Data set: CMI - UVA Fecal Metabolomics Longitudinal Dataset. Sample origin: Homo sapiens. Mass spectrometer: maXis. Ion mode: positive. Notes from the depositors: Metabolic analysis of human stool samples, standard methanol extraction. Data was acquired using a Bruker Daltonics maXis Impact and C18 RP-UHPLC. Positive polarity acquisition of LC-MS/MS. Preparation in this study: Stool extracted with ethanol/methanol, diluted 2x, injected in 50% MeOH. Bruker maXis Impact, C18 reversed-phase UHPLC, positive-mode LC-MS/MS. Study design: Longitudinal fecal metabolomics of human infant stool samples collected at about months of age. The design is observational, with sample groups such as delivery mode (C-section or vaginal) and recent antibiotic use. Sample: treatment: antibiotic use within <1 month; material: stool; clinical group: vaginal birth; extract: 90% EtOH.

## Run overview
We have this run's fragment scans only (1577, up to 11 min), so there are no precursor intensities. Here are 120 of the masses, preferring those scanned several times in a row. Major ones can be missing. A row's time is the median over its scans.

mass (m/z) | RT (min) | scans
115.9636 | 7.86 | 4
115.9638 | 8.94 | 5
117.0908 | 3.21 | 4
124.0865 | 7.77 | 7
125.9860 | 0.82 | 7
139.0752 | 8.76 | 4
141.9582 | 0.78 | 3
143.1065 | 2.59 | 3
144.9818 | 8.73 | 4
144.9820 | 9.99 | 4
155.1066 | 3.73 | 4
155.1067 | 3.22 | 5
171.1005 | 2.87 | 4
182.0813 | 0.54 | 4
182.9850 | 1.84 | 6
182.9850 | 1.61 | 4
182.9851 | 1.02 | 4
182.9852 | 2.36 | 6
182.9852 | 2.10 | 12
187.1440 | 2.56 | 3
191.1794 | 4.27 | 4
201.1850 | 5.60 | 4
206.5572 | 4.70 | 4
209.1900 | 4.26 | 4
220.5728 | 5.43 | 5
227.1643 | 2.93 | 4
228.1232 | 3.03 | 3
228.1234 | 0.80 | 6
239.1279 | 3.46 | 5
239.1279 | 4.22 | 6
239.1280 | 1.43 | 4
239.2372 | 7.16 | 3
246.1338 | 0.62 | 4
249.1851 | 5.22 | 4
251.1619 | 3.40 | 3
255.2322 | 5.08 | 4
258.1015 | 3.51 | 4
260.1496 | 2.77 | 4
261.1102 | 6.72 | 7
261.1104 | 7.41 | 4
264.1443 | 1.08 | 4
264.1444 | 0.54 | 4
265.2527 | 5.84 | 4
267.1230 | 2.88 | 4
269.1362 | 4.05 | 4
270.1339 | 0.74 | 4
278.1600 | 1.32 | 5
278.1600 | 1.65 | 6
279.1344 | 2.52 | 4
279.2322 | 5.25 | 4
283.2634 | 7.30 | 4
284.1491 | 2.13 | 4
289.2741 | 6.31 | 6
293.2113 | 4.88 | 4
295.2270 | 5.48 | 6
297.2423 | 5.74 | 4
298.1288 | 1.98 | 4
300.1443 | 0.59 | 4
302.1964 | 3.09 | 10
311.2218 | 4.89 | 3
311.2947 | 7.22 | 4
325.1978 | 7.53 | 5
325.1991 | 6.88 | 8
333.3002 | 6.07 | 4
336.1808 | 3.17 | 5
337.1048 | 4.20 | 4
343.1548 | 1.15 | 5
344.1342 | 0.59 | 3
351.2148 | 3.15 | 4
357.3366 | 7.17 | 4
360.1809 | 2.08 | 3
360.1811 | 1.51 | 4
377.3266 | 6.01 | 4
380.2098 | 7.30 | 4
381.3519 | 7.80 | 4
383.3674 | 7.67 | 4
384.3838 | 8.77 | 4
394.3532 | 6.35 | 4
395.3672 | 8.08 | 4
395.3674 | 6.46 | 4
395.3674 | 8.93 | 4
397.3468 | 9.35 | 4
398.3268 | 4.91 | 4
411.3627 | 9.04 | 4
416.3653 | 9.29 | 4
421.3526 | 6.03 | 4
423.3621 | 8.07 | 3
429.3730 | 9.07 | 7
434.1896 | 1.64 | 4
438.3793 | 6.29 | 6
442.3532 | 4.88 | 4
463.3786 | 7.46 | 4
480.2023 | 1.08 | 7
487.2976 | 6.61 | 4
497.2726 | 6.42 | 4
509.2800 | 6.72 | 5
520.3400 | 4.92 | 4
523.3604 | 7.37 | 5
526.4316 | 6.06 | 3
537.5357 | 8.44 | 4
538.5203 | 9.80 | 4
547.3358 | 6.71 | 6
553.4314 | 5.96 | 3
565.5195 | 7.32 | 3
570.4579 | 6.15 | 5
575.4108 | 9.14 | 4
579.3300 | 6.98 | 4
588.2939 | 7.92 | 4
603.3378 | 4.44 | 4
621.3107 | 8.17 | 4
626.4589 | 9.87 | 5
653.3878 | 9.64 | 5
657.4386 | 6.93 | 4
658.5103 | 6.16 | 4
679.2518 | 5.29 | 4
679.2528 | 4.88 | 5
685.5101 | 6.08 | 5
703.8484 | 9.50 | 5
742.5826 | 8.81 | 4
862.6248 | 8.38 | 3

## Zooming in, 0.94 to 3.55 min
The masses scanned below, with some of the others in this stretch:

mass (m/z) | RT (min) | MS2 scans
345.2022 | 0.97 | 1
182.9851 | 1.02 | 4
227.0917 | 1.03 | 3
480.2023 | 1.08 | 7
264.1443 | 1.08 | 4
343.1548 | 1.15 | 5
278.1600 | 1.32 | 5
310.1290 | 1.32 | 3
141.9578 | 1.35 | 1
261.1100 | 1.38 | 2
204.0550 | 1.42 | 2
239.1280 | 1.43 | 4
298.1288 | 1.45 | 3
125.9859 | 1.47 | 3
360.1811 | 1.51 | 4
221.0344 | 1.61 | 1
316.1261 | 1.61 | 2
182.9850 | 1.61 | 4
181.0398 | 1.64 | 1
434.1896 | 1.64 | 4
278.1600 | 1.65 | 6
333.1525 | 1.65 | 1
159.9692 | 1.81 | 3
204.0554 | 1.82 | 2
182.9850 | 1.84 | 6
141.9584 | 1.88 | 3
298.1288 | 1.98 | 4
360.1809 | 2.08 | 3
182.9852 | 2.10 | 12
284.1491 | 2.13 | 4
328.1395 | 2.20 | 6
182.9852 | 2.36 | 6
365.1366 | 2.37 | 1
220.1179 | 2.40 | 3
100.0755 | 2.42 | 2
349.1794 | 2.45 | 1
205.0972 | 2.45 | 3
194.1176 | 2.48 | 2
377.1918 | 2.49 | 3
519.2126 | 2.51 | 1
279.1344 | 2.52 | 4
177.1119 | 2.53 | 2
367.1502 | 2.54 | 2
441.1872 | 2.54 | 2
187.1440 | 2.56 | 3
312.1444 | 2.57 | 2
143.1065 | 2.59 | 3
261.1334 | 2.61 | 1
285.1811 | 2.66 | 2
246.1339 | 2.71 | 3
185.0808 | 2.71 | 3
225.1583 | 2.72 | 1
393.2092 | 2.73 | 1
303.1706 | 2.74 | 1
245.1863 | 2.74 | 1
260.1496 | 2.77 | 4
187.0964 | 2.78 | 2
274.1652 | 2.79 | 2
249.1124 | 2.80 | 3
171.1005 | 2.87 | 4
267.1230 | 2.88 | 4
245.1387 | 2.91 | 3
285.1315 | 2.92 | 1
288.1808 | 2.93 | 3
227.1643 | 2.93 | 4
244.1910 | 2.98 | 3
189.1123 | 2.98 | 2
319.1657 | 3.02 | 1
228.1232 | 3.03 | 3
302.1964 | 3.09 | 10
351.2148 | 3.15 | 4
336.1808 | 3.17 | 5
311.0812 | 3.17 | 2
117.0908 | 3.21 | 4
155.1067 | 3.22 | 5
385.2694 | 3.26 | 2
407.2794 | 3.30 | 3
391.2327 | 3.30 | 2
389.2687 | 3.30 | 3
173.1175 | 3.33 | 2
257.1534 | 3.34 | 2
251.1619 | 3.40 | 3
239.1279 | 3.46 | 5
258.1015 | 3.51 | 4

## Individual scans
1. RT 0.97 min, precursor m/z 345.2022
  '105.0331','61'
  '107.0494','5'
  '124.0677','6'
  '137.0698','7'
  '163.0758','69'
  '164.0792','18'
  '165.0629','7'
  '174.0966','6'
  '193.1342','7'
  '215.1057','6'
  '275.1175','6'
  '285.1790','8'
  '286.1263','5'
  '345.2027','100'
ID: Formula candidates: C16H29N2O6+ 0.15. By mass alone: 107.0494 C7H7O+.

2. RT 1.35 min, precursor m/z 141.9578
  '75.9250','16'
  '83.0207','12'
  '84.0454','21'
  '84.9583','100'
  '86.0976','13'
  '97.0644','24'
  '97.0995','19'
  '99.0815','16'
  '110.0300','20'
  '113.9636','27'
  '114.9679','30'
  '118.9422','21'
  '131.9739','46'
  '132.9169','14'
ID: Reads as inorganic or metal-containing ion. (p = 0.65)

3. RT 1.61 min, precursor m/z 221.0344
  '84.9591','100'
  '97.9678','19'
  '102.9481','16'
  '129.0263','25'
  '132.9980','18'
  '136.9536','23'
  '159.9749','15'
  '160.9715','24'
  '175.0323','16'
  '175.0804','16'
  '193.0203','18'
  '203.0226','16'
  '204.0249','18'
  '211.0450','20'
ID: Precursor loses H2O to 203.0226.

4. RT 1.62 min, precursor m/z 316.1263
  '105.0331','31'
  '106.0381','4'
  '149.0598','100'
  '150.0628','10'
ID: Tentatively Diethylene glycol dibenzoate, O=C(OCCOCCOC(=O)c1ccccc1)c1ccccc1 (C18H18O5, [M+H]+). What was isolated is the M+1 isotope of that ion. (p = 0.58)

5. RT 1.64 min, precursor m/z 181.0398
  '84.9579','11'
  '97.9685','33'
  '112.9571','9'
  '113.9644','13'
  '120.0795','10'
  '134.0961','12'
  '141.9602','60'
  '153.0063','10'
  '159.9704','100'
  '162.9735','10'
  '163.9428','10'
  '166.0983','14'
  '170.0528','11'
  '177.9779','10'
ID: Unassigned.

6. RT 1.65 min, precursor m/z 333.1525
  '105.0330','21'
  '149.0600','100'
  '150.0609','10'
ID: Tentatively Diethylene glycol dibenzoate, O=C(OCCOCCOC(=O)c1ccccc1)c1ccccc1 (C18H18O5, [M+NH4]+). What was isolated is the M+1 isotope of that ion. (p = 0.66)

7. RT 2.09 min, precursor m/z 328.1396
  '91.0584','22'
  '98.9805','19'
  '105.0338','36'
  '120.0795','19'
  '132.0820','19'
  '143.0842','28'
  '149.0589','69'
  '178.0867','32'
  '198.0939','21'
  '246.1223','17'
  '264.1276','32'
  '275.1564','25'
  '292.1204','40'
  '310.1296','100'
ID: Tentative composition C15H22NO7+.

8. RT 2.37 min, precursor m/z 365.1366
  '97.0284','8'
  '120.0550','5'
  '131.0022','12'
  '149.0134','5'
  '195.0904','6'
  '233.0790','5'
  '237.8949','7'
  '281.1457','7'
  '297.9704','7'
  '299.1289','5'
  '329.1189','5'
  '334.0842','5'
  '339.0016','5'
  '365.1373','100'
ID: Tentative composition C20H22NaO5+. This scan alone may not settle the call.

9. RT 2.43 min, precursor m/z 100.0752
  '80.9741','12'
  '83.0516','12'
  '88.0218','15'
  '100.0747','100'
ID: Tentative composition C5H10NO+. This scan alone may not settle the call.

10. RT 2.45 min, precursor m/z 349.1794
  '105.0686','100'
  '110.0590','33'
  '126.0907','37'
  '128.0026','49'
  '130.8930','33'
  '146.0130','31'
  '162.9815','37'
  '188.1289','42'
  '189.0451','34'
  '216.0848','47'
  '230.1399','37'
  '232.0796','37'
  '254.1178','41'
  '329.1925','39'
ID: No confident match or formula.

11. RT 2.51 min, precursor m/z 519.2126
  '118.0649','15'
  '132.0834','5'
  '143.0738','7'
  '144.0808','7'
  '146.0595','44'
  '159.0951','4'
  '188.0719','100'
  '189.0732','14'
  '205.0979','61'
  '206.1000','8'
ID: By mass alone: 144.0808 C10H10N+, 118.0649 C8H8N+.

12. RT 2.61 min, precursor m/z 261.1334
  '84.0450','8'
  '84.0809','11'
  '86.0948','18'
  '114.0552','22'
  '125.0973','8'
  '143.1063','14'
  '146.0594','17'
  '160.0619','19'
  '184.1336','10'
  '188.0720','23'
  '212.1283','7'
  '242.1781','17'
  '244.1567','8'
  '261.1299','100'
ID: By mass alone: 143.1063 C8H15O2+, 114.0552 C5H8NO2+, 84.0809 C5H10N+.

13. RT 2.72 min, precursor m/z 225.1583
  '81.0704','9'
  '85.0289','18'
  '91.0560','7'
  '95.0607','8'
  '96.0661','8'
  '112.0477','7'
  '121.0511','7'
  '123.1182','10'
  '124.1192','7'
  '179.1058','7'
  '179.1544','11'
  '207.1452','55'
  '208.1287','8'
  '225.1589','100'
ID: By mass alone: 95.0607 C5H7N2+, 85.0289 C4H5O2+.

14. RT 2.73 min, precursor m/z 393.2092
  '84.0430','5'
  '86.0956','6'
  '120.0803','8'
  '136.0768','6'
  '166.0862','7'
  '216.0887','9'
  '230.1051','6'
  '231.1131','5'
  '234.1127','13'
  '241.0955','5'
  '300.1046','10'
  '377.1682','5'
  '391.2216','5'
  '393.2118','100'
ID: By mass alone: 120.0803 C8H10N+.

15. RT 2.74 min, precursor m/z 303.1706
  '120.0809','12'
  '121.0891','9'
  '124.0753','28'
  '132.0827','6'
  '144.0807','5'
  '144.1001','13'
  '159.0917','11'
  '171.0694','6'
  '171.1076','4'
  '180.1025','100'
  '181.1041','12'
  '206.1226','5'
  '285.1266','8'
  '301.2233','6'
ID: Ion C17H23N2O3+, likely [M+H]+ of C17H22N2O3; structure open. (p = 0.84).
Annotated peaks: m/z 120.0809 C8H10N+ | m/z 124.0753 C7H10NO+ | m/z 144.0807 C10H10N+ | m/z 159.0917 C10H11N2+ | m/z 180.1025 C10H14NO2+

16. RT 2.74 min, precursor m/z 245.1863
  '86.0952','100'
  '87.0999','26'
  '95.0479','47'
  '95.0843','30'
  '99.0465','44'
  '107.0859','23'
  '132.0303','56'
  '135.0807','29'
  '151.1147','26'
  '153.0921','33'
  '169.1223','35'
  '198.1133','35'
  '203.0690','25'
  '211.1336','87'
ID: The ion is C12H25N2O3+. This scan alone may not settle the call. Much of the strong signal is not assigned to this ion.

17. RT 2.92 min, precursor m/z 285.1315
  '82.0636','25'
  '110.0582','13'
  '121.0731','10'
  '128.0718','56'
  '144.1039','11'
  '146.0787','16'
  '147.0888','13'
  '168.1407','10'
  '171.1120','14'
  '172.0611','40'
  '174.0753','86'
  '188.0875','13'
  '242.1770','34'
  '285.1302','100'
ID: The ion is C12H22NaO6+. Another ion of the same compound would help confirm this. Much of the strong signal is not assigned to this ion.

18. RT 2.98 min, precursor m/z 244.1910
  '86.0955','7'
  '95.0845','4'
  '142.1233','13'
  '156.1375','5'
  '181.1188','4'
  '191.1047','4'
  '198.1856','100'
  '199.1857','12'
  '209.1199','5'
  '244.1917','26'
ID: Ion C13H26NO3+, likely [M+H]+ of C13H25NO3; structure open. This scan alone may not settle the call. (p = 0.71).
Annotated peaks: m/z 86.0955 C5H12N+ | m/z 95.0845 C7H11+ | m/z 142.1233 C8H16NO+ | m/z 156.1375 C9H18NO+ loss of C4H8O2 | m/z 198.1856 C12H24NO+ loss of CH2O2 | m/z 244.1917 C13H26NO3+ precursor

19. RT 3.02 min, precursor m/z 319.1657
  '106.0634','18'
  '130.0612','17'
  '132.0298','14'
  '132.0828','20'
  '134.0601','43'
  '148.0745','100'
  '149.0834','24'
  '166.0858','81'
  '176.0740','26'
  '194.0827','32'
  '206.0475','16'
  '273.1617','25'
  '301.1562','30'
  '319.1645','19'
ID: Tentative composition C17H23N2O4+. (p = 0.55).
Annotated peaks: m/z 132.0298 C4H6NO4+ | m/z 134.0601 C8H8NO+ | m/z 148.0745 C9H10NO+ | m/z 149.0834 C9H11NO+• | m/z 166.0858 C9H12NO2+ | m/z 319.1645 C17H23N2O4+ precursor
Chance of each structure for C17H22N2O4 [M+H]+: 0.14 CCc1c(Cc2[nH]c(C(=O)O)c(C)c2CC)[nH]c(C(=O)O)c1C | 0.86 none of these

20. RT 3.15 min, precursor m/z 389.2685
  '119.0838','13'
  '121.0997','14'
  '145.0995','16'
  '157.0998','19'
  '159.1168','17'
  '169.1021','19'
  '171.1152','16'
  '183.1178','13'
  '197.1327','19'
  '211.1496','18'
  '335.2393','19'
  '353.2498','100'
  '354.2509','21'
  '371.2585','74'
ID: The ion is C24H37O4+. This scan alone may not settle the call.

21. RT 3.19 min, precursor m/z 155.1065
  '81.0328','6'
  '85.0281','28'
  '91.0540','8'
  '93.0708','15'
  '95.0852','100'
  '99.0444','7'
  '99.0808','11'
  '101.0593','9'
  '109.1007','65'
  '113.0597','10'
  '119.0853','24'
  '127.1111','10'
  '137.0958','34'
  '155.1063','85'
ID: The ion is C9H15O2+. (p = 1.00).
Annotated peaks: m/z 81.0328 C5H5O+ loss of C4H10O | m/z 85.0281 C4H5O2+ loss of C5H10 | m/z 91.0540 C7H7+ | m/z 95.0852 C7H11+ loss of C2H4O2 | m/z 99.0444 C5H7O2+ loss of C4H8 | m/z 99.0808 C6H11O+ loss of C3H4O | m/z 101.0593 C5H9O2+ loss of C4H6 | m/z 109.1007 C8H13+ loss of CH2O2 | m/z 113.0597 C6H9O2+ loss of C3H6 | m/z 119.0853 C9H11+ loss of 2 H2O | m/z 127.1111 C8H15O+ loss of CO | m/z 137.0958 C9H13O+ loss of H2O | m/z 155.1063 C9H15O2+ precursor

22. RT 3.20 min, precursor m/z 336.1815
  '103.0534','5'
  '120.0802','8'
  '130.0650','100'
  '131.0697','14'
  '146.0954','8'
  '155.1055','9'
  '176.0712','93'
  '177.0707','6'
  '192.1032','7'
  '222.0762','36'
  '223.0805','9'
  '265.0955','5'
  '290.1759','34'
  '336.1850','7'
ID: Ion C18H26NO5+, likely [M+H]+ of C18H25NO5; structure open. (p = 0.96). Class: Carboxylic acids and derivatives.
Annotated peaks: m/z 103.0534 C8H7+ | m/z 120.0802 C8H10N+ | m/z 130.0650 C9H8N+ | m/z 146.0954 C10H12N+ | m/z 155.1055 C9H15O2+ | m/z 176.0712 C10H10NO2+ | m/z 222.0762 C11H12NO4+
Chance of each structure for C18H25NO5 [M+H]+: 0.17 CCCCCC(=O)CC(NC(Cc1ccccc1)C(=O)O)C(=O)O (in silico) | 0.83 none of these

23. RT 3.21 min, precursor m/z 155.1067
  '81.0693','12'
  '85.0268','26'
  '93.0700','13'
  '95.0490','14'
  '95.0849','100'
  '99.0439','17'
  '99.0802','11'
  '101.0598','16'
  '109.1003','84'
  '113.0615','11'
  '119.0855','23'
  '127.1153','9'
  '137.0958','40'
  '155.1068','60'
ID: Ion C9H15O2+, likely [M+H]+ of C9H14O2; structure open. (p = 0.91).
Annotated peaks: m/z 81.0693 C6H9+ loss of C3H6O2 | m/z 93.0700 C7H9+ loss of C2H6O2 | m/z 95.0490 C6H7O+ loss of C3H8O | m/z 95.0849 C7H11+ loss of C2H4O2 | m/z 99.0439 C5H7O2+ loss of C4H8 | m/z 99.0802 C6H11O+ loss of C3H4O | m/z 101.0598 C5H9O2+ loss of C4H6 | m/z 109.1003 C8H13+ loss of CH2O2 | m/z 119.0855 C9H11+ loss of 2 H2O | m/z 137.0958 C9H13O+ loss of H2O | m/z 155.1068 C9H15O2+ precursor
Chance of each structure for C9H14O2 [M+H]+: 0.07 5-pent-1-enyloxolan-2-one, CCCC=CC1CCC(=O)O1 | 0.04 5-(3-methylbut-1-enyl)oxolan-2-one, CC(C)C=CC1CCC(=O)O1 | 0.89 none of these

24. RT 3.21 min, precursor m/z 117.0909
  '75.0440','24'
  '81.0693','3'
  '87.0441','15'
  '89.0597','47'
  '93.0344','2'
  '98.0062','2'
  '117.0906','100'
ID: Ion C6H13O2+, likely [M+H]+ of C6H12O2; structure open. (p = 0.98). Class: Fatty Acyls.
Annotated peaks: m/z 75.0440 C3H7O2+ loss of C3H6 | m/z 81.0693 C6H9+ loss of 2 H2O | m/z 87.0441 C4H7O2+ loss of C2H6 | m/z 89.0597 C4H9O2+ loss of C2H4 | m/z 117.0906 C6H13O2+ precursor
Chance of each structure for C6H12O2 [M+H]+: 0.37 hexanoate, CCCCCC(=O)O | 0.07 4-Methylvaleric acid, CC(C)CCC(=O)O | 0.04 2-Methylvaleric Acid, CCCC(C)C(=O)O | 0.03 2,2-dimethylbutyric acid, CCC(C)(C)C(=O)O | 0.03 2-ethylbutyric acid, CCC(CC)C(=O)O | 0.46 none of these

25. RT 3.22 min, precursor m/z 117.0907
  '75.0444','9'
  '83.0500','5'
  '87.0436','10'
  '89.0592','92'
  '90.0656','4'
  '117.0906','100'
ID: Ion C6H13O2+, likely [M+H]+ of C6H12O2; structure open. (p = 0.98). Class: Fatty Acyls.
Annotated peaks: m/z 75.0444 C3H7O2+ loss of C3H6 | m/z 83.0500 C5H7O+ | m/z 87.0436 C4H7O2+ loss of C2H6 | m/z 89.0592 C4H9O2+ loss of C2H4 | m/z 117.0906 C6H13O2+ precursor
Chance of each structure for C6H12O2 [M+H]+: 0.37 hexanoate, CCCCCC(=O)O | 0.07 4-Methylvaleric acid, CC(C)CCC(=O)O | 0.04 2-Methylvaleric Acid, CCCC(C)C(=O)O | 0.03 2,2-dimethylbutyric acid, CCC(C)(C)C(=O)O | 0.03 2-ethylbutyric acid, CCC(CC)C(=O)O | 0.46 none of these

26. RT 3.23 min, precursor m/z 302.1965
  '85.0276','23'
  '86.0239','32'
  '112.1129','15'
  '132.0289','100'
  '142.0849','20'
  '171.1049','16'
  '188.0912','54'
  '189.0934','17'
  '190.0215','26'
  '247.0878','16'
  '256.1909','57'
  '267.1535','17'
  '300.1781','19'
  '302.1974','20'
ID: The ion is C15H28NO5+. (p = 0.92).
Annotated peaks: m/z 85.0276 C4H5O2+ | m/z 86.0239 C3H4NO2+ | m/z 132.0289 C4H6NO4+ | m/z 171.1049 C12H13N+• | m/z 188.0912 C8H14NO4+ | m/z 256.1909 C14H26NO3+ loss of CH2O2 | m/z 302.1974 C15H28NO5+ precursor

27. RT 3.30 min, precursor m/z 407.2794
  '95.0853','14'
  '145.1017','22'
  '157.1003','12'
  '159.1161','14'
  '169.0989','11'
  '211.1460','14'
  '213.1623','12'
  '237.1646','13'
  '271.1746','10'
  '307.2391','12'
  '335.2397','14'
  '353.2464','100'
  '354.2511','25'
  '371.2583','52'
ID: The ion is C24H39O5+. (p = 1.00). Class: Steroids and steroid derivatives.
Annotated peaks: m/z 95.0853 C7H11+ | m/z 145.1017 C11H13+ | m/z 157.1003 C12H13+ | m/z 159.1161 C12H15+ | m/z 353.2464 C24H33O2+ loss of 3 H2O | m/z 371.2583 C24H35O3+ loss of 2 H2O
Chance of each structure: 0.07 3-alpha-7-beta-12-keto, CC(CCC(=O)O)C1CCC2C3C(O)CC4CC(O)CCC4(C)C3CC(=O)C12C as [M+H]+ | 0.06 3alpha,12beta-Dihydroxy-11-oxo-5beta-cholan-24-oic Acid, CC(CCC(=O)O)C1CCC2C3CCC4CC(O)CCC4(C)C3C(=O)C(O)C12C as [M+H]+ | 0.04 7-Ketodeoxycholic acid, CC(CCC(=O)O)C1CCC2C3C(=O)CC4CC(O)CCC4(C)C3CC(O)C12C as [M+H]+ | 0.03 CC(CCC(=O)O)C1CCC2C3C(O)C(O)C4CC(O)CCC4(C)C3CC(O)C12C as [M+H-H2O]+ | 0.80 none of these

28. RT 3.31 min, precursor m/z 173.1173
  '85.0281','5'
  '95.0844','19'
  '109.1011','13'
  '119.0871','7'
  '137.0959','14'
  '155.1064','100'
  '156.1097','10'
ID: Ion C9H17O3+, likely [M+H]+ of C9H16O3; structure open. This scan alone may not settle the call. (p = 0.82).
Annotated peaks: m/z 85.0281 C4H5O2+ loss of C5H12O | m/z 109.1011 C8H13+ loss of CH2O2 + H2O | m/z 137.0959 C9H13O+ loss of 2 H2O | m/z 155.1064 C9H15O2+ loss of H2O

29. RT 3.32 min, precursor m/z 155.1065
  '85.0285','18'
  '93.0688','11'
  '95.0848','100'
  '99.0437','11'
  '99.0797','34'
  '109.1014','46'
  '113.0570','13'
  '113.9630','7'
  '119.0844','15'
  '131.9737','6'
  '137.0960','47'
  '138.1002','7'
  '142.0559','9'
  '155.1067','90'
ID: Ion C9H15O2+, likely [M+H]+ of C9H14O2; structure open. (p = 0.90).
Annotated peaks: m/z 85.0285 C4H5O2+ loss of C5H10 | m/z 93.0688 C7H9+ loss of C2H6O2 | m/z 95.0848 C7H11+ loss of C2H4O2 | m/z 99.0437 C5H7O2+ loss of C4H8 | m/z 99.0797 C6H11O+ loss of C3H4O | m/z 109.1014 C8H13+ loss of CH2O2 | m/z 119.0844 C9H11+ loss of 2 H2O | m/z 137.0960 C9H13O+ loss of H2O | m/z 155.1067 C9H15O2+ precursor
Chance of each structure for C9H14O2 [M+H]+: 0.07 5-pent-1-enyloxolan-2-one, CCCC=CC1CCC(=O)O1 | 0.04 5-(3-methylbut-1-enyl)oxolan-2-one, CC(C)C=CC1CCC(=O)O1 | 0.89 none of these

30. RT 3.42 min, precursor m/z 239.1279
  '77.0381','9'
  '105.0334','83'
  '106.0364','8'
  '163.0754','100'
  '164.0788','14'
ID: Ion C13H19O4+, likely [M+H]+ of C13H18O4; structure open. (p = 1.00). Class: Benzene and substituted derivatives.
Annotated peaks: m/z 77.0381 C6H5+ | m/z 105.0334 C7H5O+ | m/z 163.0754 C10H11O2+ loss of C3H8O2

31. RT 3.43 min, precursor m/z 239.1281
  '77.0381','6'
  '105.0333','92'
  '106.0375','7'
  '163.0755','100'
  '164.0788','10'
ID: Ion C13H19O4+, likely [M+H]+ of C13H18O4; structure open. (p = 1.00). Class: Benzene and substituted derivatives.
Annotated peaks: m/z 77.0381 C6H5+ | m/z 105.0333 C7H5O+ | m/z 163.0755 C10H11O2+ loss of C3H8O2

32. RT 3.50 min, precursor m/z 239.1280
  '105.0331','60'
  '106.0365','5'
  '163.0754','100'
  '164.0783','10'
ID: Ion C13H19O4+, likely [M+H]+ of C13H18O4; structure open. (p = 1.00). Class: Benzene and substituted derivatives.
Annotated peaks: m/z 105.0331 C7H5O+ | m/z 163.0754 C10H11O2+ loss of C3H8O2

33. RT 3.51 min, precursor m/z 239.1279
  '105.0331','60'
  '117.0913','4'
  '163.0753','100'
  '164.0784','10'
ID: Ion C13H19O4+, likely [M+H]+ of C13H18O4; structure open. (p = 0.96). Class: Benzene and substituted derivatives.
Annotated peaks: m/z 105.0331 C7H5O+ | m/z 117.0913 C6H13O2+ | m/z 163.0753 C10H11O2+ loss of C3H8O2

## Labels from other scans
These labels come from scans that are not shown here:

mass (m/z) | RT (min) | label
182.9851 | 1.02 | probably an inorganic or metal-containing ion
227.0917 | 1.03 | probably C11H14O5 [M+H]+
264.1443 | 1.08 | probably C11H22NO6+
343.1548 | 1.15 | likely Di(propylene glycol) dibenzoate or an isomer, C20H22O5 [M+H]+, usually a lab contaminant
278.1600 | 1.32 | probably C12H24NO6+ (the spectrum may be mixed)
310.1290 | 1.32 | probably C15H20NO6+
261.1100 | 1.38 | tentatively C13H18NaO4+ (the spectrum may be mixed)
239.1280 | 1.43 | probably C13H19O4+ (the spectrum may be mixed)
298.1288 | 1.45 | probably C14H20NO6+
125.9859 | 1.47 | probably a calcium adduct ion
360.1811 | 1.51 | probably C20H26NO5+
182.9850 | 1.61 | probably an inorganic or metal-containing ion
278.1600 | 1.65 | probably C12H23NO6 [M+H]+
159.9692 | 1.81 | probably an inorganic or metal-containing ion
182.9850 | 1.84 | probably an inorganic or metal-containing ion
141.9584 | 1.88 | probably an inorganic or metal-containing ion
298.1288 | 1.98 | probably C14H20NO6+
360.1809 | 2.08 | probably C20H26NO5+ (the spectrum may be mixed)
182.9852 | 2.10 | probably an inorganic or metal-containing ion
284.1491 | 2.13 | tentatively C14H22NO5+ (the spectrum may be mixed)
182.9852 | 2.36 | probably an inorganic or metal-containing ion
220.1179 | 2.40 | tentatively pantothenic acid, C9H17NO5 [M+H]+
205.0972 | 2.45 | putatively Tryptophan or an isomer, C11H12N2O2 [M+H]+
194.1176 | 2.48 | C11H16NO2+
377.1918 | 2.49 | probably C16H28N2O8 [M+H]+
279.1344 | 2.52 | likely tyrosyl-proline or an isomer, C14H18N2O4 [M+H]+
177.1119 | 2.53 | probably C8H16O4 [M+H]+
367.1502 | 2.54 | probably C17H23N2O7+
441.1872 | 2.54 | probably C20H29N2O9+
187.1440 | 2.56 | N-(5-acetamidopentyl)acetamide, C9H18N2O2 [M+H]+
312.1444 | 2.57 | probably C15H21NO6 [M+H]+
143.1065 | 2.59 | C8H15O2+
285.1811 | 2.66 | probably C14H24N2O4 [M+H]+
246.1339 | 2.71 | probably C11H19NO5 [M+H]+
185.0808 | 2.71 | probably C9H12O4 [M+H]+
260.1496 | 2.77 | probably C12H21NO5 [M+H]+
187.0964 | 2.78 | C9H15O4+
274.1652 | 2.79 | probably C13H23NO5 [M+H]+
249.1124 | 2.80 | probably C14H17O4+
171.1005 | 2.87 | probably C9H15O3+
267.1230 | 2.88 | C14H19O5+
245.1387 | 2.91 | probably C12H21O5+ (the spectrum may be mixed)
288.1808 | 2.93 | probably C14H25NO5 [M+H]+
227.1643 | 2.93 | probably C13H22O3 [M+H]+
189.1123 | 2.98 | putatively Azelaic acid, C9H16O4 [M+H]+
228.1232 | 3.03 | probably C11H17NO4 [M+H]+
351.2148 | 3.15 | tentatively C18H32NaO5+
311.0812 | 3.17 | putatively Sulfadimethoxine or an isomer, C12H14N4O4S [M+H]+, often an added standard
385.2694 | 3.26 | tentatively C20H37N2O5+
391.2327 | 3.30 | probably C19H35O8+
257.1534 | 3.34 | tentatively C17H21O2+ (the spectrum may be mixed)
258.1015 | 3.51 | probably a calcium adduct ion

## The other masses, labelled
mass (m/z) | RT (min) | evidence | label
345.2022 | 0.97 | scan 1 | no label
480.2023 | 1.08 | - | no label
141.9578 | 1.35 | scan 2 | probably an inorganic or metal-containing ion
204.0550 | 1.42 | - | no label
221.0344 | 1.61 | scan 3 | no label
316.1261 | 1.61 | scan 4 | perhaps an isotope peak of C18H19O5+
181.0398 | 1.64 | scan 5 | no label
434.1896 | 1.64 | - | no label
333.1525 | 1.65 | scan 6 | perhaps an isotope peak of C18H22NO5+
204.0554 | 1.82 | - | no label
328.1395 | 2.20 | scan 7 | tentatively C15H22NO7+
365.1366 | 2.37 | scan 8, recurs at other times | tentatively C20H22NaO5+ (perhaps background, or a peak's tail)
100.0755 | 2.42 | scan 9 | tentatively C5H10NO+
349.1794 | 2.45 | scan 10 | no label
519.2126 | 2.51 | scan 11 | no label
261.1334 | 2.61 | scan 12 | no label
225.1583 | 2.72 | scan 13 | no label
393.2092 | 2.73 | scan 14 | no label
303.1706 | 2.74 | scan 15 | probably C17H22N2O3 [M+H]+
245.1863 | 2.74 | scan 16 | probably C12H25N2O3+ (the spectrum may be mixed)
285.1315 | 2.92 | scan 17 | probably C12H22NaO6+ (the spectrum may be mixed)
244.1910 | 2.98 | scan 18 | probably C13H25NO3 [M+H]+
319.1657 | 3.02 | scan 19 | tentatively C17H23N2O4+
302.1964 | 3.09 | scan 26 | C15H28NO5+
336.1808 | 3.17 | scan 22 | probably C18H25NO5 [M+H]+
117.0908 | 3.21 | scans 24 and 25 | probably C6H12O2 [M+H]+
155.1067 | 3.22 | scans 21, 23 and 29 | probably C9H14O2 [M+H]+
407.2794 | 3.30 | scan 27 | C24H39O5+
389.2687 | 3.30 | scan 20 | probably C24H37O4+
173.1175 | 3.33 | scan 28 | probably C9H16O3 [M+H]+
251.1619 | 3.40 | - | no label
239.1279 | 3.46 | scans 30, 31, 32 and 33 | probably C13H18O4 [M+H]+